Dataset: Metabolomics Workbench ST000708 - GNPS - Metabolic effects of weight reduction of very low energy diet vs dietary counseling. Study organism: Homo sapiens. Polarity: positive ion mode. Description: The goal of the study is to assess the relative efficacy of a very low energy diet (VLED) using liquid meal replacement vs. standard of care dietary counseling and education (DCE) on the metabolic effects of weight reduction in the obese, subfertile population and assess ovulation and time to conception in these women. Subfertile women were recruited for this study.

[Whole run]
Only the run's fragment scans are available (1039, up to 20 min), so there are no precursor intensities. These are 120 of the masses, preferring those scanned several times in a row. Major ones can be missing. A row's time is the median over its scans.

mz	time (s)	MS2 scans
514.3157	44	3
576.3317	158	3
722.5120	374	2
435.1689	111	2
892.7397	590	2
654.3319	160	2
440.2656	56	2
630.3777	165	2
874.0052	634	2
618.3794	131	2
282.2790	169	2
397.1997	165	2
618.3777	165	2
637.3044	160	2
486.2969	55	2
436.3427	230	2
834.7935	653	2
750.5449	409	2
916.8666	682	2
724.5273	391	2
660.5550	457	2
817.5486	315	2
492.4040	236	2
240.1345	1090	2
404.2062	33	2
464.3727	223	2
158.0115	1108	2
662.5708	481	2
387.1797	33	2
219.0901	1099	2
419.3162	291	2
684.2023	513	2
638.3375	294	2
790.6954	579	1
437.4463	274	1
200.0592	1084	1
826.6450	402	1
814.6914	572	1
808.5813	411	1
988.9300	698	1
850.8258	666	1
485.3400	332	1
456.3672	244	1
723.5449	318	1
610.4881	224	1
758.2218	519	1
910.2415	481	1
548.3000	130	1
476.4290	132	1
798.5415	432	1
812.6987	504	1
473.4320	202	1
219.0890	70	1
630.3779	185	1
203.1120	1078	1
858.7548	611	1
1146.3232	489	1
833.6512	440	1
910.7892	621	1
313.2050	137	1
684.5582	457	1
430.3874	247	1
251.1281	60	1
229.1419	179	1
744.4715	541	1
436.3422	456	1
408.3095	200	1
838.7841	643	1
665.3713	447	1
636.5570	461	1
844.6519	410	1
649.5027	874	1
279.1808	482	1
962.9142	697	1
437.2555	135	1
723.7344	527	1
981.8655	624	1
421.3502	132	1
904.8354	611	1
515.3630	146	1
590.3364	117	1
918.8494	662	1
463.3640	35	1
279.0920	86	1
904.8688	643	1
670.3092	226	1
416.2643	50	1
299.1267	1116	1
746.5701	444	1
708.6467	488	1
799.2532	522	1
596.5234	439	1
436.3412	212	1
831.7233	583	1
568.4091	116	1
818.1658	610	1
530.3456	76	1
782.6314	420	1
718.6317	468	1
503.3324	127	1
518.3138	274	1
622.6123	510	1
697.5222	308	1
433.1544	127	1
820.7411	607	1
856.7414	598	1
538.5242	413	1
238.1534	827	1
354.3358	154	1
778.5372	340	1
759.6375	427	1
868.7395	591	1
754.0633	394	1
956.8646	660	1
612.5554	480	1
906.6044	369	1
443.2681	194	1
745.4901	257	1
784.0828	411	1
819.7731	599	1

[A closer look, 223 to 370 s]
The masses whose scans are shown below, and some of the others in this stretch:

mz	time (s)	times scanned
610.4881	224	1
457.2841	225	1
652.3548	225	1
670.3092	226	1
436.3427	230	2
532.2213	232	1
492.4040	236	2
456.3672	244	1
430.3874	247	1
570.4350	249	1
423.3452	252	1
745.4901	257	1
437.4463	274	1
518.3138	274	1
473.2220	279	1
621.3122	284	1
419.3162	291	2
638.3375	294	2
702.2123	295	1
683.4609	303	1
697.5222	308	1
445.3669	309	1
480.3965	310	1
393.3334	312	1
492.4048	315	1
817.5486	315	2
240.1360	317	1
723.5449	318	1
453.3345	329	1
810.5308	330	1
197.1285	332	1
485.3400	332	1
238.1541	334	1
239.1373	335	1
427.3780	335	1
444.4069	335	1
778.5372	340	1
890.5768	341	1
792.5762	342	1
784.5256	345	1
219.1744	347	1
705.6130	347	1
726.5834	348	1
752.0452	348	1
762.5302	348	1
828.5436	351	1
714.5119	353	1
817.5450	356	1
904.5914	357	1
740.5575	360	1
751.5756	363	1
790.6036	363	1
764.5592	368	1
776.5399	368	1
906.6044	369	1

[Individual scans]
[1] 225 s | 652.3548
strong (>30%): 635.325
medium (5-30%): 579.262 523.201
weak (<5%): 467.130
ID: Best ion formula, uncertain: C34H56NO7P2+. Estimated probability 0.57.
Peak formulas, by exact mass:
- m/z 523.201 C26H37O7P2+
- m/z 579.262 C30H45O7P2+ (loss of C4H11N)
- m/z 635.325 C34H53O7P2+ (loss of NH3)

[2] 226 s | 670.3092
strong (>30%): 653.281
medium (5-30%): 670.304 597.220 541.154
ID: Losses from the precursor: NH3 to 653.281. No confident formula. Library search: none.

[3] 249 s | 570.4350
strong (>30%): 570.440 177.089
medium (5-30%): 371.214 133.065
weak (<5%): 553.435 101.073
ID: No confident formula. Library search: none.

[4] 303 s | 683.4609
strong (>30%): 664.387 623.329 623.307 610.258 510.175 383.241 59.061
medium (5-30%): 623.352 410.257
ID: Best ion formula, uncertain: C36H69NaO8P+. This ion alone may not settle the call.

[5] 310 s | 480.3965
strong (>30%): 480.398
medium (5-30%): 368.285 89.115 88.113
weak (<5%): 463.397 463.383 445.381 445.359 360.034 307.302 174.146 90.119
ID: Losses from the precursor: H2O + NH3 to 445.359. Low-mass fragments fit 88.113 C5H14N+. No confident formula. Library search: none.

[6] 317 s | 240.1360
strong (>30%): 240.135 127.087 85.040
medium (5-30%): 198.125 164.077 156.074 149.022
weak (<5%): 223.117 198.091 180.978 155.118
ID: Low-mass fragments fit 127.087 C6H11N2O+, 85.040 C3H5N2O+. No confident formula. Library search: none.

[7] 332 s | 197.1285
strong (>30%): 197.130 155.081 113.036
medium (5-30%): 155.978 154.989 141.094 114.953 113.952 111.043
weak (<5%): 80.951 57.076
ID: Likely formula C10H16N2O2 ([M+H]+, ion C10H17N2O2+).

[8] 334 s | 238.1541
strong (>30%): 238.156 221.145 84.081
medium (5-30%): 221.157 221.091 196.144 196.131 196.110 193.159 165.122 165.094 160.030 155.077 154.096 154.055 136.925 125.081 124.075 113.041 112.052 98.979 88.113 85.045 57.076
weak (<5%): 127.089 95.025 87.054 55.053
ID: Losses from the precursor: C2H2O to 196.144. Low-mass fragments fit 84.081 C5H10N+. Commonly read as 84.081 (lysine or pipecolate immonium), though other structures fit. No confident formula. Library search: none.

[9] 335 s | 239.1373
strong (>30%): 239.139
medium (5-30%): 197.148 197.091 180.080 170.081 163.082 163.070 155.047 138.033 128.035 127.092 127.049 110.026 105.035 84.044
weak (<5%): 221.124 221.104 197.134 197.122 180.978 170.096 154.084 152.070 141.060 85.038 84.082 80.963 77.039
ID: Losses from the precursor: C3H6 to 197.091. Low-mass fragments fit 128.035 C5H6NO3+, 84.044 C4H6NO+. Commonly read as 84.044 (glutamate or glutamine fragment), though other structures fit. No confident formula. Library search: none.

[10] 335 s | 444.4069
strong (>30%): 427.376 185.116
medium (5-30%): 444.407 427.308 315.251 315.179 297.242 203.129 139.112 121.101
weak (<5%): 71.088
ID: Likely formula C26H50O4 ([M+NH4]+, ion C26H54NO4+). Estimated probability 0.99. Class: Fatty Acyls.
Peak formulas, by exact mass:
- m/z 121.101 C9H13+
- m/z 139.112 C9H15O+
- m/z 185.116 C10H17O3+
- m/z 203.129 C10H19O4+
- m/z 315.251 C18H35O4+
- m/z 427.376 C26H51O4+ (loss of NH3)
- m/z 444.407 C26H54NO4+ precursor

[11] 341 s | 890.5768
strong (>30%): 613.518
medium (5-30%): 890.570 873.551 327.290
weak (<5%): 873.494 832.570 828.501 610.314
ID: PI 37:4, C46H81O13P, [M+NH4]+; phosphatidylinositol by its class-specific fragments. Only the total of carbons and double bonds is known.
Peak formulas, by exact mass:
- m/z 327.290 C20H39O3+
- m/z 613.518 C40H69O4+
- m/z 828.501 C43H75NO12P+
- m/z 832.570 C44H83NO11P+ (loss of C2H2O2)
- m/z 873.551 C46H82O13P+ (loss of NH3)
- m/z 890.570 C46H85NO13P+ precursor

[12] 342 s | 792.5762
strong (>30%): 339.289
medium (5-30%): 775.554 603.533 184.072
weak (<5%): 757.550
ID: Likely formula C42H79O10P ([M+NH4]+, ion C42H83NO10P+). Estimated probability 0.96. Class: Glycerophospholipids.
Peak formulas, by exact mass:
- m/z 184.072 C5H15NO4P+
- m/z 339.289 C21H39O3+
- m/z 603.533 C39H71O4+

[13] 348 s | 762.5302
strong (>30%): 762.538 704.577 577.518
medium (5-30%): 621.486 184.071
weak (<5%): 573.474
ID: Lipid: PS 34:1 (C40H76NO10P, [M+H]+).
Peak formulas, by exact mass:
- m/z 577.518 C37H69O4+
- m/z 621.486 C34H70O7P+

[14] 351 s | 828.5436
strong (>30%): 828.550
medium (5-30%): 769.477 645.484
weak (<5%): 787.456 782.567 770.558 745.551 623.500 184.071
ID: Best ion formula, uncertain: C46H78NNaO8P+. What was isolated is the M+2 isotope of that ion. Estimated probability 0.52.

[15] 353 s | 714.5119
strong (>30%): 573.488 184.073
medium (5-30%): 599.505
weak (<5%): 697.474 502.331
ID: Ion formula C39H73NO8P+; adduct and structure open. Estimated probability 0.95. Class: Glycerophospholipids.
Peak formulas, by exact mass:
- m/z 184.073 C5H15NO4P+
- m/z 573.488 C37H65O4+

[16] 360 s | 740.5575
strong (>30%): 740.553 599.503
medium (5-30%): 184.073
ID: Ion formula C42H79NO7P+; adduct and structure open. Estimated probability 0.91.
Peak formulas, by exact mass:
- m/z 184.073 C5H15NO4P+
- m/z 599.503 C39H67O4+
- m/z 740.553 C42H79NO7P+ precursor

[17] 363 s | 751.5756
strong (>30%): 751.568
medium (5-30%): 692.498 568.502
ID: [M+Na]+ of SM 36:2;O2, C41H81N2O6P. Estimated probability 0.99.
Peak formulas, by exact mass:
- m/z 692.498 C38H72NNaO6P+ (loss of C3H9N)
- m/z 751.568 C41H81N2NaO6P+ precursor

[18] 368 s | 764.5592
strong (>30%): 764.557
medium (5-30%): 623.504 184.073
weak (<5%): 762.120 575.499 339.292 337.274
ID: ether phosphatidylcholine; PC O-36:6; C44H78NO7P; [M+H]+. Sum composition; the individual chains are not resolved.
Peak formulas, by exact mass:
- m/z 184.073 C5H15NO4P+
- m/z 575.499 C37H67O4+
- m/z 764.557 C44H79NO7P+ precursor

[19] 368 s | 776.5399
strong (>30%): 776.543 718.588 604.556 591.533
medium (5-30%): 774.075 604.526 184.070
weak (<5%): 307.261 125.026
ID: PS 35:1, C41H78NO10P, [M+H]+; phosphatidylserine by its class-specific fragments.
Peak formulas, by exact mass:
- m/z 591.533 C38H71O4+
- m/z 776.543 C41H79NO10P+ precursor

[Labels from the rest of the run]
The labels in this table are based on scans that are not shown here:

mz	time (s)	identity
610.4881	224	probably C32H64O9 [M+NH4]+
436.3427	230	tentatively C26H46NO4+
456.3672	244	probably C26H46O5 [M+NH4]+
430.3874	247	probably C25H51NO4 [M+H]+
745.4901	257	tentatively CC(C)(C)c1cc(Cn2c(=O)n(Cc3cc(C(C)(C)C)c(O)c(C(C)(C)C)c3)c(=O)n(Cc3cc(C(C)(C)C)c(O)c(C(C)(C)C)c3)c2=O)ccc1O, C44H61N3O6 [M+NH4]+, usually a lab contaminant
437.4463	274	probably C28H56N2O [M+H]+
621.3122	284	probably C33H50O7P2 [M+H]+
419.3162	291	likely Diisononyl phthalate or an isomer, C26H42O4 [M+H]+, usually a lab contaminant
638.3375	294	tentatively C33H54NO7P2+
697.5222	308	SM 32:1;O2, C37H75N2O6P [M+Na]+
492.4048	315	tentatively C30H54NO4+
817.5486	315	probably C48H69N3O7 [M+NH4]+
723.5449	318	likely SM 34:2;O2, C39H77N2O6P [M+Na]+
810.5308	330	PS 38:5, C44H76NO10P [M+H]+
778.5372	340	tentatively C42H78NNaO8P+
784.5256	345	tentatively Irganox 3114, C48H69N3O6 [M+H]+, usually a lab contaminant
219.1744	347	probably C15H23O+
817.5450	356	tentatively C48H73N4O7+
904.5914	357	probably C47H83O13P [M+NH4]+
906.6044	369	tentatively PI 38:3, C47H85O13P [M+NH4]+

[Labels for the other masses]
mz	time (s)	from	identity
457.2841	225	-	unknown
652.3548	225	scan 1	tentatively C34H56NO7P2+
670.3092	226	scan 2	unknown
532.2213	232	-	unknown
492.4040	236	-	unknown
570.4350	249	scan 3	unknown
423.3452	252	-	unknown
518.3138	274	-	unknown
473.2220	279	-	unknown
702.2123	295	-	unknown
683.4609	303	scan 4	tentatively C36H69NaO8P+
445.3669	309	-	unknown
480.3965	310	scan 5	unknown
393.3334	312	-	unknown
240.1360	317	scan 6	unknown
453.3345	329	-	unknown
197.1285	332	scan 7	probably C10H16N2O2 [M+H]+
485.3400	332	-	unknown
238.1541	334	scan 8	unknown
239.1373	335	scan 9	unknown
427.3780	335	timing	probably [M+H]+ of the molecule that gives 444.4069 (C26H50O4)
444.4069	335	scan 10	probably C26H50O4 [M+NH4]+
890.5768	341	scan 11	PI 37:4, C46H81O13P [M+NH4]+
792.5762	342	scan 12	probably C42H79O10P [M+NH4]+
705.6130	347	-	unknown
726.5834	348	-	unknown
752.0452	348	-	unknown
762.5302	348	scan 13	PS 34:1, C40H76NO10P [M+H]+
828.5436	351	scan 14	perhaps an isotope peak of C46H78NNaO8P+
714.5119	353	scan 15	C39H73NO8P+
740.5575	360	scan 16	C42H79NO7P+
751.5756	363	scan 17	SM 36:2;O2, C41H81N2O6P [M+Na]+
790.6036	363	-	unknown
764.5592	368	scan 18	PC O-36:6, C44H78NO7P [M+H]+
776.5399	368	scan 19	PS 35:1, C41H78NO10P [M+H]+

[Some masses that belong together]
- At 335 s, 2 masses probably come from one molecule, C26H50O4: 444.4069 [M+NH4]+ and 427.3780 [M+H]+.